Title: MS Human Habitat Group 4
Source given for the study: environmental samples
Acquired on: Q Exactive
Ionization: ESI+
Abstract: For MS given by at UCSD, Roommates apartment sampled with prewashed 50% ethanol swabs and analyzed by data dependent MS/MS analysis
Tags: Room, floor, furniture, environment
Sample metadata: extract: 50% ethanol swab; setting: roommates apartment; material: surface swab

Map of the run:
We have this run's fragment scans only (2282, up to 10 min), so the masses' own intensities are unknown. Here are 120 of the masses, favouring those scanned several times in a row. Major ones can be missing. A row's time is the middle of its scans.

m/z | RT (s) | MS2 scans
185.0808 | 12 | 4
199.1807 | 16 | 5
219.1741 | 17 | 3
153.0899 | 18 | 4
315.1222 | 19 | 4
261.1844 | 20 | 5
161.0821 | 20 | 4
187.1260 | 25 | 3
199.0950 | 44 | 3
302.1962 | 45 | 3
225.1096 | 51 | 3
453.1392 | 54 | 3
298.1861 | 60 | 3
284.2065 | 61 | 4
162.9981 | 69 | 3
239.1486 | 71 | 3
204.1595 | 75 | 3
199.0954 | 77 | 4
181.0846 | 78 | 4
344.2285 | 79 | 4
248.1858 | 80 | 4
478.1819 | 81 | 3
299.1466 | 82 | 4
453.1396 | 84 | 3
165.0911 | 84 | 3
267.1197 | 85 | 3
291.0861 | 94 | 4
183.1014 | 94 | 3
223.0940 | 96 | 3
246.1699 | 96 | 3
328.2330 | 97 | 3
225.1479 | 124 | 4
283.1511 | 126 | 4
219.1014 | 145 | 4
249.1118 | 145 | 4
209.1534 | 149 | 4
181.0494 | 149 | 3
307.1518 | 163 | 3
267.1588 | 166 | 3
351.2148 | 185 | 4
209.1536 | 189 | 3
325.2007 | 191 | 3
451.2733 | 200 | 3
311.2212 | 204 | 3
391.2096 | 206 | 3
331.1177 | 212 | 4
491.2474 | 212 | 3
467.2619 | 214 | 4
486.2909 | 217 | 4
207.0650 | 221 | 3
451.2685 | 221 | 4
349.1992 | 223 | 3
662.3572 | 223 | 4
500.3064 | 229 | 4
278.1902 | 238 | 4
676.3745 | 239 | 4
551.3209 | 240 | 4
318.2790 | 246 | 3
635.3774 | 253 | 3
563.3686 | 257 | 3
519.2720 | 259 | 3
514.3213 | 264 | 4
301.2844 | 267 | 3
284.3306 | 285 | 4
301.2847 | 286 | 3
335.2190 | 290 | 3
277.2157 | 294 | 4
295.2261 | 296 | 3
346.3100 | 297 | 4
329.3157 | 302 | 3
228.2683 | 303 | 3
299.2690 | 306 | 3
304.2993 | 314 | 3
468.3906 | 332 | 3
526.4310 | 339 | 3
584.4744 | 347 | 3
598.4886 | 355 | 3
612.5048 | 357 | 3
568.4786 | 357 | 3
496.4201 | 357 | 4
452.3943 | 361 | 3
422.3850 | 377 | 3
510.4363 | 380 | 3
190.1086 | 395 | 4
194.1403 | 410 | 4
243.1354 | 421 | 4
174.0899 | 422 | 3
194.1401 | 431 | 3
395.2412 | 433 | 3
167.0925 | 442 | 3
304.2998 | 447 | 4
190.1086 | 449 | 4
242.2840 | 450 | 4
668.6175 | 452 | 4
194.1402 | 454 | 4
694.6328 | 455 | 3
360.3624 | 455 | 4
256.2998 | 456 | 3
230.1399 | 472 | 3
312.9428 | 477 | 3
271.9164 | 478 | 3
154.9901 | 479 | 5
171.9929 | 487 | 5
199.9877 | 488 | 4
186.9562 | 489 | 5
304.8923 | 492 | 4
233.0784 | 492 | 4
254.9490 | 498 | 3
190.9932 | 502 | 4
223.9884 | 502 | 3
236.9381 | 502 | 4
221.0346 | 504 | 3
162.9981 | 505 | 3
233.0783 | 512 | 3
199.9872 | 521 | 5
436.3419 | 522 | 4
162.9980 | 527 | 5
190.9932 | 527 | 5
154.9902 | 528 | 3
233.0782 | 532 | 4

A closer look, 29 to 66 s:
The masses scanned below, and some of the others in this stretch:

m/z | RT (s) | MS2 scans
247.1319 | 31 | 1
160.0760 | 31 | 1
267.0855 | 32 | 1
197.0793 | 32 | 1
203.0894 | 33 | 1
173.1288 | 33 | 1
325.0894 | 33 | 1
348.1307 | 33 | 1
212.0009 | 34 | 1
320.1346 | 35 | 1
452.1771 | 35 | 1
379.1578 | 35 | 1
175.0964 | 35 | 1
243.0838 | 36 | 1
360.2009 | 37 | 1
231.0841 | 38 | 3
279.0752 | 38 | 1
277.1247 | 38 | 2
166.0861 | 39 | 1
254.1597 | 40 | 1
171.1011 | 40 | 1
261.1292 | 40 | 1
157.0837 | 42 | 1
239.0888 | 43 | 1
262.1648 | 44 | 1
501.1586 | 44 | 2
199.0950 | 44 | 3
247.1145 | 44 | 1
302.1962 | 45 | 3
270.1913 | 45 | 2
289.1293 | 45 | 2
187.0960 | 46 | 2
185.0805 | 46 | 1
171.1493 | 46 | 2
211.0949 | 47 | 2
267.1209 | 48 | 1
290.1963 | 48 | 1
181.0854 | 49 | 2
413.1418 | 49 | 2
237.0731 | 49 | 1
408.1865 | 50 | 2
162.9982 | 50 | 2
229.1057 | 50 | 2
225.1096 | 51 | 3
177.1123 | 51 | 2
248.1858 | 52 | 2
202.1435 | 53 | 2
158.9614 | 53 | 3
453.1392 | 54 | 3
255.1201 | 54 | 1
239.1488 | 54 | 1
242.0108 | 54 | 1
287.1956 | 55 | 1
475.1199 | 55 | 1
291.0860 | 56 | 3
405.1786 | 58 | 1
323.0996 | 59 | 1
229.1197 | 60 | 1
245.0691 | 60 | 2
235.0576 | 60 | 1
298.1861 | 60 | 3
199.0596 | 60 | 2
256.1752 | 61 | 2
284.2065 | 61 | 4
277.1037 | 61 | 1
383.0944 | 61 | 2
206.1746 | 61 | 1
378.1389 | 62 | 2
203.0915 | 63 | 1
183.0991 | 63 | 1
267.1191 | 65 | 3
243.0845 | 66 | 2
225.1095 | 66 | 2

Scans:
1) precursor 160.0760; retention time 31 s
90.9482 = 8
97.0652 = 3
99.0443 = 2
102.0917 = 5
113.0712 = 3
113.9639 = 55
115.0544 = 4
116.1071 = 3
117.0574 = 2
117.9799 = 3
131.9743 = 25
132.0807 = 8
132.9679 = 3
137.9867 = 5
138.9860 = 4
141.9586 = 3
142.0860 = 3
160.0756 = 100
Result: Ion formula probably C10H10NO+. Possibly formed in the source.

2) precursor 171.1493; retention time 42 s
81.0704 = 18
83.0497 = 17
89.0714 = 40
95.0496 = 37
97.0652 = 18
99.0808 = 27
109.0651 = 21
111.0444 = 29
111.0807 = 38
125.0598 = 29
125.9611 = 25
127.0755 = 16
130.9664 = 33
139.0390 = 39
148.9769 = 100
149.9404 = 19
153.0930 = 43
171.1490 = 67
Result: Ion formula probably C9H19N2O+. This scan alone may not settle the call. Much of the strong signal is not assigned to this ion.

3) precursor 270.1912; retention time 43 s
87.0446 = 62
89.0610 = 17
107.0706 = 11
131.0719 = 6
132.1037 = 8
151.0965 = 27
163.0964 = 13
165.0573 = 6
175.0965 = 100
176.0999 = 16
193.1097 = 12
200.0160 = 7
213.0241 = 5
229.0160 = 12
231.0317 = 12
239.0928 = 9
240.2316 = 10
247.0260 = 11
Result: Likely formula C11H24O6 ([M+NH4]+, ion C11H28NO6+). This scan alone may not settle the call. Confidence 0.73.
Fragment ions: 87.0446 = C4H7O2+; 107.0706 = C4H11O3+ (C7H17NO3 lost); 151.0965 = C6H15O4+ (C5H13NO2 lost); 175.0965 = C8H15O4+

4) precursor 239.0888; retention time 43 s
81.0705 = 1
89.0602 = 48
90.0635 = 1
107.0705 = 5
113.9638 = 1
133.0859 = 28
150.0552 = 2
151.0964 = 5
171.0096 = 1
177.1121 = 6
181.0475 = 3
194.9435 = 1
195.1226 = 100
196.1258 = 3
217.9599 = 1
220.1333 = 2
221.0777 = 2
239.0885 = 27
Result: The ion is C10H16NaO5+. Another ion of the same compound would help confirm this.

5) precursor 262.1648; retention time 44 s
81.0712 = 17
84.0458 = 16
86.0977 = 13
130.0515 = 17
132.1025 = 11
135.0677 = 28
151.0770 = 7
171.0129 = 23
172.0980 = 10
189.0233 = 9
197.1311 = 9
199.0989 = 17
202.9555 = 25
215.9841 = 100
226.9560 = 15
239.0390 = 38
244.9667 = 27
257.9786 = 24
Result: The ion is C12H24NO5+. This scan alone may not settle the call. Much of the strong signal is not assigned to this ion.

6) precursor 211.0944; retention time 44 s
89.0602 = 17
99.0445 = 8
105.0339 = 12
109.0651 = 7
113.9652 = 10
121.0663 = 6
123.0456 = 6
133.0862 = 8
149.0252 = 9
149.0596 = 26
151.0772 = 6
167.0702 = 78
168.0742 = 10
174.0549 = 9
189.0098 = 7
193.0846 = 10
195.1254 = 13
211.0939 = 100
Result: Ion formula probably C9H16NaO4+. The call may need more than this one scan.

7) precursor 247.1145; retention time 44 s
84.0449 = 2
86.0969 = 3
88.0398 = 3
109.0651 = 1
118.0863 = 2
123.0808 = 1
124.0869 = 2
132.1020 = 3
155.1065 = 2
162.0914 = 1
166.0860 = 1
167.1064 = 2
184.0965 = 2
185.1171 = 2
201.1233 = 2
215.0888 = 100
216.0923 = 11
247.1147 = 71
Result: Mass differences fit CH4O to 215.0888. Ranked ion formulas (unconfirmed): C15H19OS+, score 0.12. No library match.

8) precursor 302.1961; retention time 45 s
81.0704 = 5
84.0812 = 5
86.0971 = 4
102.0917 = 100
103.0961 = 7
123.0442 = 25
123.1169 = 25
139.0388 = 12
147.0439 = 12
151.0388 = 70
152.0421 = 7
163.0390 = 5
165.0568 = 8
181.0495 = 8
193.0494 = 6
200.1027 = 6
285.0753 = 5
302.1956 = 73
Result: Likely CC1(C)CC(OC(=O)CCC(=O)O)CC(C)(C)N1CCO (C15H27NO5, [M+H]+). Confidence 0.70.
Fragment ions: 81.0704 = C6H9+; 84.0812 = C5H10N+ tetrahydropyridinium (piperidine type); 86.0971 = C5H12N+; 102.0917 = C5H12NO+; 123.0442 = C7H7O2+; 123.1169 = C9H15+ (C6H13NO5 lost); 139.0388 = C7H7O3+; 147.0439 = C9H7O2+; 151.0388 = C8H7O3+; 163.0390 = C9H7O3+; 302.1956 = precursor
Candidates for C15H27NO5 [M+H]+, with the chance of each: CC1(C)CC(OC(=O)CCC(=O)O)CC(C)(C)N1CCO, p=0.70; not listed, p=0.30

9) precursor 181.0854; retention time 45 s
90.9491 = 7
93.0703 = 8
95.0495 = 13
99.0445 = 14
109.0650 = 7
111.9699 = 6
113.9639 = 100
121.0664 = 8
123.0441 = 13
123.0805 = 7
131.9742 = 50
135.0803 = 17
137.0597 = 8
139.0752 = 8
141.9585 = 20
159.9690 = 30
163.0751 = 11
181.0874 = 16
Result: Ion formula probably C10H13O3+. Much of the strong signal is not assigned to this ion.

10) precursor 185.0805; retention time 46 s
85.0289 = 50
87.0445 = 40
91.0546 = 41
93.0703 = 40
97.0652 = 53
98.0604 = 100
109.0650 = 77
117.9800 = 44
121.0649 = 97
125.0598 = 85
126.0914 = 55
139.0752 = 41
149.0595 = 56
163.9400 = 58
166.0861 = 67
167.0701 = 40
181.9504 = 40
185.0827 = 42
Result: Likely formula C9H12O4 ([M+H]+, ion C9H13O4+). Confidence 0.77.
Fragment ions: 85.0289 = C4H5O2+ (C5H8O2 lost); 87.0445 = C4H7O2+ (C5H6O2 lost); 91.0546 = C7H7+ (C2H6O4 lost); 93.0703 = C7H9+ (C2H4O4 lost); 97.0652 = C6H9O+ (C3H4O3 lost); 109.0650 = C7H9O+ (C2H4O3 lost); 121.0649 = C8H9O+ (CH2O2 + H2O lost); 125.0598 = C7H9O2+ (C2H4O2 lost); 139.0752 = C8H11O2+ (CH2O2 lost); 149.0595 = C9H9O2+ (2 H2O lost); 167.0701 = C9H11O3+ (H2O lost); 185.0827 = precursor
Candidates for C9H12O4 [M+H]+, with the chance of each: Vanylglycol, COc1cc(C(O)CO)ccc1O, p=0.15; not listed, p=0.85

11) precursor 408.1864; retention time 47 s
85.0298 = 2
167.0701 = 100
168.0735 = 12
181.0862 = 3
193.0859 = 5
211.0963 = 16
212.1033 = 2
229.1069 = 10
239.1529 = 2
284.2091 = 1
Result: [M+NH4]+ of C17H26O10; a weak lead is COc1cc(CC(O)CO)cc(OC)c1OC1OC(CO)C(O)C(O)C1O or something close to it. Confidence 0.53.
Fragment ions: 167.0701 = C9H11O3+; 193.0859 = C11H13O3+; 211.0963 = C11H15O4+ (C6H15NO6 lost); 229.1069 = C11H17O5+ (C6H13NO5 lost)

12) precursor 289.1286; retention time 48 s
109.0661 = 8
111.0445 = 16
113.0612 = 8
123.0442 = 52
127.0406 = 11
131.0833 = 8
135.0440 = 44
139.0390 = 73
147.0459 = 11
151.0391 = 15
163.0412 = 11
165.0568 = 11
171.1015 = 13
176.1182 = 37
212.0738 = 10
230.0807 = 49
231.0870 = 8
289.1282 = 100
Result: Likely formula C14H16N4O3 ([M+H]+, ion C14H17N4O3+). Confidence 0.75.
Fragment ions: 111.0445 = C6H7O2+ (C8H10N4O lost); 123.0442 = C7H7O2+ (C7H10N4O lost); 135.0440 = C8H7O2+ (C6H10N4O lost); 139.0390 = C7H7O3+ (C7H10N4 lost); 151.0391 = C8H7O3+ (C6H10N4 lost); 165.0568 = C12H7N+•; 176.1182 = C10H14N3+ (C4H3NO3 lost); 230.0807 = C13H12NO3+ (CH5N3 lost); 289.1282 = precursor

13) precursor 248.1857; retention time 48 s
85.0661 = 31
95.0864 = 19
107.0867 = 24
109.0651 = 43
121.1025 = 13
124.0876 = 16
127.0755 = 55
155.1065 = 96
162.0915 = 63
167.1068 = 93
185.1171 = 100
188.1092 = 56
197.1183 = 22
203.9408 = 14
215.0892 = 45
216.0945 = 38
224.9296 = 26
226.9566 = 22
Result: Likely formula C12H22O4 ([M+NH4]+, ion C12H26NO4+). Confidence 0.77.
Fragment ions: 95.0864 = C7H11+; 109.0651 = C7H9O+; 127.0755 = C7H11O2+; 155.1065 = C9H15O2+; 167.1068 = C10H15O2+; 185.1171 = C10H17O3+

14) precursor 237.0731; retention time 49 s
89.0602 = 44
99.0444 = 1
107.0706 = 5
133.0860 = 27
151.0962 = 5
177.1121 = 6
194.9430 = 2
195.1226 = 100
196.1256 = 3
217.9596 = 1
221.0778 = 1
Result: Ion formula probably C10H14NaO5+. Another ion of the same compound would help confirm this. Much of the strong signal is not assigned to this ion.

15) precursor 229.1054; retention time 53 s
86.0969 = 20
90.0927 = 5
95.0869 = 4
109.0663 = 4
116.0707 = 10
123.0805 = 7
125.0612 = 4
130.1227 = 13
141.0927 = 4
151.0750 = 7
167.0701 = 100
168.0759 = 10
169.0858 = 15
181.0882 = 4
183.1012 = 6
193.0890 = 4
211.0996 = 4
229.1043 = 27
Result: By mass alone: 123.0805 C8H11O+, 86.0969 C5H12N+. Commonly read as 86.0969 (leucine or isoleucine immonium), though other structures fit. No formula scored well. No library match.

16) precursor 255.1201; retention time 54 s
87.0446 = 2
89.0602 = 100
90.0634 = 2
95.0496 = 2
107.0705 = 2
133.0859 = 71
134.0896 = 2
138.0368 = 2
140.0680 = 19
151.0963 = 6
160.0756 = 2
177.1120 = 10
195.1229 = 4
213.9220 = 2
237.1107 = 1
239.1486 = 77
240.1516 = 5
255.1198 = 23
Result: By mass alone: 133.0859 C6H13O3+, 89.0602 C4H9O2+. Commonly read as 133.0859 (polyethylene glycol unit), 89.0602 (polyethylene glycol unit), though other structures fit. No formula scored well. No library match.

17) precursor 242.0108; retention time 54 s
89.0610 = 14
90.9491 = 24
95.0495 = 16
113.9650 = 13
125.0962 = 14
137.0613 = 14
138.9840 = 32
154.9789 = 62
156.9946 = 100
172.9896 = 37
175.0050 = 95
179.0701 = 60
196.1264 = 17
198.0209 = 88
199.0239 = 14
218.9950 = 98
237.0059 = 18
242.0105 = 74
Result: Likely iron adduct ion: FeC8H12NO4+. Confidence 0.91.

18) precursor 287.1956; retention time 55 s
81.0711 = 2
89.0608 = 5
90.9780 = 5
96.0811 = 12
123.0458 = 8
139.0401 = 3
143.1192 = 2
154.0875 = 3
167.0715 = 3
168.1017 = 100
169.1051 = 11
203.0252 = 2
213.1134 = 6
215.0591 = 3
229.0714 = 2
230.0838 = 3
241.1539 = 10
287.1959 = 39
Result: Mass differences fit C2H6O to 241.1539. By mass alone: 96.0811 C6H10N+. Ranked ion formulas (unconfirmed): C14H27N2O4+, score 0.14. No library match.

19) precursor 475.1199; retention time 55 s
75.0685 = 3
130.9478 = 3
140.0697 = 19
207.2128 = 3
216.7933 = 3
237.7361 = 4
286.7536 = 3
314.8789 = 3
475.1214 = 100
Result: The ion is C21H24NaO11+. Another ion of the same compound would help confirm this.

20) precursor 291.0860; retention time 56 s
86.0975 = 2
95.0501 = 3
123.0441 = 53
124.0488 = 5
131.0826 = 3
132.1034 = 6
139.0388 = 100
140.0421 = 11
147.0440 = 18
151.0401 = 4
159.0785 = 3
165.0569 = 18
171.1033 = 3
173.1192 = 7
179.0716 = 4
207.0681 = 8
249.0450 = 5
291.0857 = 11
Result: Likely formula C15H14O6 ([M+H]+, ion C15H15O6+). This scan alone may not settle the call. Confidence 0.84.
Fragment ions: 123.0441 = C7H7O2+ (C8H8O4 lost); 139.0388 = C7H7O3+ (C8H8O3 lost); 147.0440 = C9H7O2+ (C6H8O4 lost); 291.0857 = precursor
Candidates for C15H14O6 [M+H]+, with the chance of each: epicatechin, Oc1cc(O)c2c(c1)OC(c1ccc(O)c(O)c1)C(O)C2, p=0.32; 2-(2,3-dihydroxyphenyl)-3,4-dihydro-2H-chromene-3,5,7-triol, Oc1cc(O)c2c(c1)OC(c1cccc(O)c1O)C(O)C2, p=0.04; not listed, p=0.64

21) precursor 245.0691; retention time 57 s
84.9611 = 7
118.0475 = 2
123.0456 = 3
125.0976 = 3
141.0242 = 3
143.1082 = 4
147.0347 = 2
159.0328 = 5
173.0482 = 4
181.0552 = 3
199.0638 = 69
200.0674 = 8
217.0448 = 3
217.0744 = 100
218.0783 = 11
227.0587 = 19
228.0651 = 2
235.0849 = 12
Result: Reads as metal adduct ion. Confidence 0.85.

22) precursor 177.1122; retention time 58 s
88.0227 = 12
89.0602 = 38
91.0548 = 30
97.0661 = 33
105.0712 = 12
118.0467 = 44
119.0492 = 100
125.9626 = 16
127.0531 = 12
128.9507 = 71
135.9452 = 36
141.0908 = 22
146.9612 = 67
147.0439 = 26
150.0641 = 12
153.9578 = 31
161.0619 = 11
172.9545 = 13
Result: Likely formula C8H16O4 ([M+H]+, ion C8H17O4+). Much of the strong signal is not assigned to this ion.

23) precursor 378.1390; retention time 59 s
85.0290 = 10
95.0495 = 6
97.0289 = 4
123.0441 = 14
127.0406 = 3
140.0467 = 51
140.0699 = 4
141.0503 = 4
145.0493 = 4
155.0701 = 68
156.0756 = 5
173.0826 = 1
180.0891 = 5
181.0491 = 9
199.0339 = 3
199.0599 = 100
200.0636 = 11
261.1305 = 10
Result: Glucosyringic acid, COc1cc(C(=O)O)cc(OC)c1OC1OC(CO)C(O)C(O)C1O or a close isomer (C15H20O10, [M+NH4]+). Confidence 0.94.
Fragment ions: 85.0290 = C4H5O2+; 95.0495 = C6H7O+; 97.0289 = C5H5O2+; 123.0441 = C7H7O2+; 140.0467 = C7H8O3+•; 155.0701 = C8H11O3+; 181.0491 = C9H9O4+ (C6H15NO6 lost); 199.0599 = C9H11O5+ (C6H13NO5 lost)
Candidates for C15H20O10 [M+NH4]+, with the chance of each: Glucosyringic acid, COc1cc(C(=O)O)cc(OC)c1OC1OC(CO)C(O)C(O)C1O, p=0.40; Benzoic acid + 1O, 2MeO, O-Hex, COc1cc(C(=O)OC2OC(CO)C(O)C(O)C2O)cc(OC)c1O, p=0.12; not listed, p=0.48

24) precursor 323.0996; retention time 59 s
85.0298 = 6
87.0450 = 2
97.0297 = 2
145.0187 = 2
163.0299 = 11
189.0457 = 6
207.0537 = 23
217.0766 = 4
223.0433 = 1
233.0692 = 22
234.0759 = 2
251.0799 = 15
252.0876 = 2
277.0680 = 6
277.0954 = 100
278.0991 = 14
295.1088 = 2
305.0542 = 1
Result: Reads as metal adduct ion. Confidence 0.51.

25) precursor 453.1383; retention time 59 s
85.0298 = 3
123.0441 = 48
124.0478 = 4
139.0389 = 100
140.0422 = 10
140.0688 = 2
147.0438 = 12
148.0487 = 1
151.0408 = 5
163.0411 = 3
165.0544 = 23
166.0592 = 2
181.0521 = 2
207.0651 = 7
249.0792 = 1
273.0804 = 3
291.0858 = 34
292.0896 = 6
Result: [M+H]+ of C21H24O11; a weak lead is Catechin 7-O-glucopyranoside, OCC1OC(Oc2cc(O)c3c(c2)OC(c2ccc(O)c(O)c2)C(O)C3)C(O)C(O)C1O or something close to it. Confidence 0.50. Likely class: Flavonoids.
Fragment ions: 123.0441 = C7H7O2+; 139.0389 = C7H7O3+; 147.0438 = C9H7O2+; 165.0544 = C9H9O3+; 207.0651 = C11H11O4+; 291.0858 = C15H15O6+ (C6H10O5 lost)

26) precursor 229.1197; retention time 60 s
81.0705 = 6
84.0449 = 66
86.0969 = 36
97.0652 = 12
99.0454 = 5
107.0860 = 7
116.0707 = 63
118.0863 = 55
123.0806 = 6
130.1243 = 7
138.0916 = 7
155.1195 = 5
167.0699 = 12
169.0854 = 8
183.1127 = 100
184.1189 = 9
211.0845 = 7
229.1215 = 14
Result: By mass alone: 138.0916 C8H12NO+, 123.0806 C8H11O+, 118.0863 C5H12NO2+, 116.0707 C5H10NO2+, 107.0860 C8H11+, 97.0652 C6H9O+, 86.0969 C5H12N+, 84.0449 C4H6NO+. Commonly read as 86.0969 (leucine or isoleucine immonium), 84.0449 (glutamate or glutamine fragment), though other structures fit. No formula scored well. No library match.

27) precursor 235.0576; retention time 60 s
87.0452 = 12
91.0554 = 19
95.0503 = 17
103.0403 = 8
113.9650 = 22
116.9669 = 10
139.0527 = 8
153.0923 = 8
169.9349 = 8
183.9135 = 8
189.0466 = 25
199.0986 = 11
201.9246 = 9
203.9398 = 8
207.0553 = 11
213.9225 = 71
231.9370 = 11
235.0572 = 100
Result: The ion is C10H12NaO5+. Another ion of the same compound would help confirm this.

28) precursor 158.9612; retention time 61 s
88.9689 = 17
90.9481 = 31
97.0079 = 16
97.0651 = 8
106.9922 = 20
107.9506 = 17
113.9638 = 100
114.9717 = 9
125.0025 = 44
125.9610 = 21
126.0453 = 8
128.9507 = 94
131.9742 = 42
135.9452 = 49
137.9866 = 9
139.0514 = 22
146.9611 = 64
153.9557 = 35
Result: Reads as inorganic or metal-containing ion. Confidence 0.80.

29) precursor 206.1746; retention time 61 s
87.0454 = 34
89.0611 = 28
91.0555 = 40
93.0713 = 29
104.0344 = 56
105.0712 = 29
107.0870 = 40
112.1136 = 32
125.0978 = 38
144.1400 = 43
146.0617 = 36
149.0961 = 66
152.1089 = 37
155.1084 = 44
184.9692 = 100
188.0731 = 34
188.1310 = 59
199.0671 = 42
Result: Ion formula probably C10H24NO3+. This scan alone may not settle the call. Much of the strong signal is not assigned to this ion.

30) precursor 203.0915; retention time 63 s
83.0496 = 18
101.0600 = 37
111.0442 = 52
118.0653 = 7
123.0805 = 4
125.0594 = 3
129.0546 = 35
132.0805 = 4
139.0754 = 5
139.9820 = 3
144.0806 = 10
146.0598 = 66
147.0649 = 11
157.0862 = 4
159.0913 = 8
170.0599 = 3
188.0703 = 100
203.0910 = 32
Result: Ion formula probably C9H15O5+.

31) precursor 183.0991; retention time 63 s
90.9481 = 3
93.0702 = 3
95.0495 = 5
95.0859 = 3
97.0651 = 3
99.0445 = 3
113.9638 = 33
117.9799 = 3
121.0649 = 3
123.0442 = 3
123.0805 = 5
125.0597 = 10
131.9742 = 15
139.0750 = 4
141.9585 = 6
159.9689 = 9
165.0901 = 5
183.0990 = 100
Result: Ion formula probably C6H11N6O+. This scan alone may not settle the call.

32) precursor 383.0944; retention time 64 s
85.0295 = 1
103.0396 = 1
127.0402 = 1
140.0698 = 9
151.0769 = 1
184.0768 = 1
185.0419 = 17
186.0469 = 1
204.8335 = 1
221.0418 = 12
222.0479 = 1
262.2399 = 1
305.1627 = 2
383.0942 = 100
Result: Elutes with scan 23, and together they fit one molecule, C15H20O10, as [M+NH4]+ there and [M+Na]+ here. That would make the ion C15H20NaO10+.
Fragment ions: 185.0419 = C6H10NaO5+ (C9H10O5 lost); 221.0418 = C9H10NaO5+ (C6H10O5 lost); 383.0942 = precursor
Candidates for C15H20O10 [M+Na]+, with the chance of each: Benzoic acid + 1O, 2MeO, O-Hex, COc1cc(C(=O)OC2OC(CO)C(O)C(O)C2O)cc(OC)c1O, p=0.11; Glucosyringic acid, COc1cc(C(=O)O)cc(OC)c1OC1OC(CO)C(O)C(O)C1O, p=0.10; COc1cc(C(=O)OC2OC(CO)C(O)C(O)C2O)cc(O)c1OC, p=0.06; not listed, p=0.73

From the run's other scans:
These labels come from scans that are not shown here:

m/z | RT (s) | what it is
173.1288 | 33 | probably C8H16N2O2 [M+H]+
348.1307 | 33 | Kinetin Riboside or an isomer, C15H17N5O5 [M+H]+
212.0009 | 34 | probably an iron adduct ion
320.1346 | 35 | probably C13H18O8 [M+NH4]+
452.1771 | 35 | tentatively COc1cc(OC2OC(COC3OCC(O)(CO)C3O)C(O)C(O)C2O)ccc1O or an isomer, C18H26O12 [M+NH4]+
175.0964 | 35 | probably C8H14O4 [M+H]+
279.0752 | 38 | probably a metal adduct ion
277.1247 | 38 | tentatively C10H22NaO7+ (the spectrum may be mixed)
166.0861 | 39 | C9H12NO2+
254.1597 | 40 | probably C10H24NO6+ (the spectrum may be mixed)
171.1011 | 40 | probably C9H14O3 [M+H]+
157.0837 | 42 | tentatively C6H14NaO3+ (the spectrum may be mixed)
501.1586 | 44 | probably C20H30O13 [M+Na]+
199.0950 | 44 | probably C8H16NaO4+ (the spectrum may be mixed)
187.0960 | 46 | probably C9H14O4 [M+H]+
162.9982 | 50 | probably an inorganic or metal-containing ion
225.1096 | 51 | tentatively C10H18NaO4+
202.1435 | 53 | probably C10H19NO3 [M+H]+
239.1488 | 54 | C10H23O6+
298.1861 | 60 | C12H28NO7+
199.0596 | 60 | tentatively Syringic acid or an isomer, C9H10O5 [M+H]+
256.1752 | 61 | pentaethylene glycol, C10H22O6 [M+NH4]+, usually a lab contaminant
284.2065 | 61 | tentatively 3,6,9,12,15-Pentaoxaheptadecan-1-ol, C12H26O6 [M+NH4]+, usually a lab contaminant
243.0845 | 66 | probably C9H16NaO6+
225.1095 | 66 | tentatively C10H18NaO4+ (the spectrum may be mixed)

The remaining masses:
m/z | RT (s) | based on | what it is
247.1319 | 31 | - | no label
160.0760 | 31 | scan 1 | tentatively C10H10NO+
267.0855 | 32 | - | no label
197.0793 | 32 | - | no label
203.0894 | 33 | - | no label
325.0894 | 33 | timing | probably [M+Na]+ of the molecule that gives 320.1346 (C13H18O8)
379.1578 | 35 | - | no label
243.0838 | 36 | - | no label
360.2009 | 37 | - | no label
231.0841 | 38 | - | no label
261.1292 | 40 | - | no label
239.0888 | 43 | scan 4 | probably C10H16NaO5+
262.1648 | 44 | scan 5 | probably C12H24NO5+ (the spectrum may be mixed)
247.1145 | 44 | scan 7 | no label
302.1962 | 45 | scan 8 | likely CC1(C)CC(OC(=O)CCC(=O)O)CC(C)(C)N1CCO, C15H27NO5 [M+H]+, usually a lab contaminant
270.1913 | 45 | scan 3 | probably C11H24O6 [M+NH4]+
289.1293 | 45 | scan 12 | probably C14H16N4O3 [M+H]+
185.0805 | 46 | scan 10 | probably C9H12O4 [M+H]+
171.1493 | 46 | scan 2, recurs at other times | tentatively C9H19N2O+ (the spectrum may be mixed) (perhaps background, or a peak's tail)
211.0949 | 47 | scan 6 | tentatively C9H16NaO4+
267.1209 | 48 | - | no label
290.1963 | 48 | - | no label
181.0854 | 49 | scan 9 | tentatively C10H13O3+ (the spectrum may be mixed)
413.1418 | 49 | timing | probably [M+Na]+ of the molecule that gives 408.1865 (tentatively COc1cc(CC(O)CO)cc(OC)c1OC1OC(CO)C(O)C(O)C1O or an isomer)
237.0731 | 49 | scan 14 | tentatively C10H14NaO5+ (the spectrum may be mixed)
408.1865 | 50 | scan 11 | tentatively COc1cc(CC(O)CO)cc(OC)c1OC1OC(CO)C(O)C(O)C1O or an isomer, C17H26O10 [M+NH4]+
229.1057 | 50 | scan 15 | no label
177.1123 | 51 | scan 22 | probably C8H16O4 [M+H]+ (the spectrum may be mixed)
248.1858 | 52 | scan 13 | probably C12H22O4 [M+NH4]+
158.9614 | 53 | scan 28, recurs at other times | probably an inorganic or metal-containing ion (perhaps background, or a peak's tail)
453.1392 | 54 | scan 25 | tentatively Catechin 7-O-glucopyranoside or an isomer, C21H24O11 [M+H]+
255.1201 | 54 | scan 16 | no label
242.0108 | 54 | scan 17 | probably an iron adduct ion
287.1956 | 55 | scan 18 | no label
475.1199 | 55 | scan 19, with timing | probably [M+Na]+ of the molecule that gives 453.1392 (tentatively Catechin 7-O-glucopyranoside or an isomer)
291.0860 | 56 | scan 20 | probably C15H14O6 [M+H]+
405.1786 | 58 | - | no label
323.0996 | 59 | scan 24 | probably a metal adduct ion
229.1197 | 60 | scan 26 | no label
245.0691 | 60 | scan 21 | probably a metal adduct ion
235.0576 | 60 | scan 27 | probably C10H12NaO5+
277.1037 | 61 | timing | probably [M+K]+ of the molecule that gives 256.1752 (pentaethylene glycol), usually a lab contaminant
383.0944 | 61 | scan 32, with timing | probably [M+Na]+ of the molecule that gives 378.1389 (Glucosyringic acid or an isomer)
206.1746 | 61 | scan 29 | tentatively C10H24NO3+ (the spectrum may be mixed)
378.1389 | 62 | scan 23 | Glucosyringic acid or an isomer, C15H20O10 [M+NH4]+
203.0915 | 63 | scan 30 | tentatively C9H15O5+
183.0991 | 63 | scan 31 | tentatively C6H11N6O+
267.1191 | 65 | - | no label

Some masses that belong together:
- At 35 s, 2 masses probably come from one molecule, C13H18O8: 320.1346 [M+NH4]+ and 325.0894 [M+Na]+.
- At 50 s, 2 masses probably come from one molecule, tentatively COc1cc(CC(O)CO)cc(OC)c1OC1OC(CO)C(O)C(O)C1O or an isomer (C17H26O10): 408.1865 [M+NH4]+ and 413.1418 [M+Na]+.
- At 54 s, 2 masses probably come from one molecule, tentatively Catechin 7-O-glucopyranoside or an isomer (C21H24O11): 453.1392 [M+H]+ and 475.1199 [M+Na]+.
- At 61 s, 2 masses probably come from one molecule, pentaethylene glycol (C10H22O6), usually a lab contaminant: 256.1752 [M+NH4]+ and 277.1037 [M+K]+.
- At 62 s, 2 masses probably come from one molecule, Glucosyringic acid or an isomer (C15H20O10): 378.1389 [M+NH4]+ and 383.0944 [M+Na]+.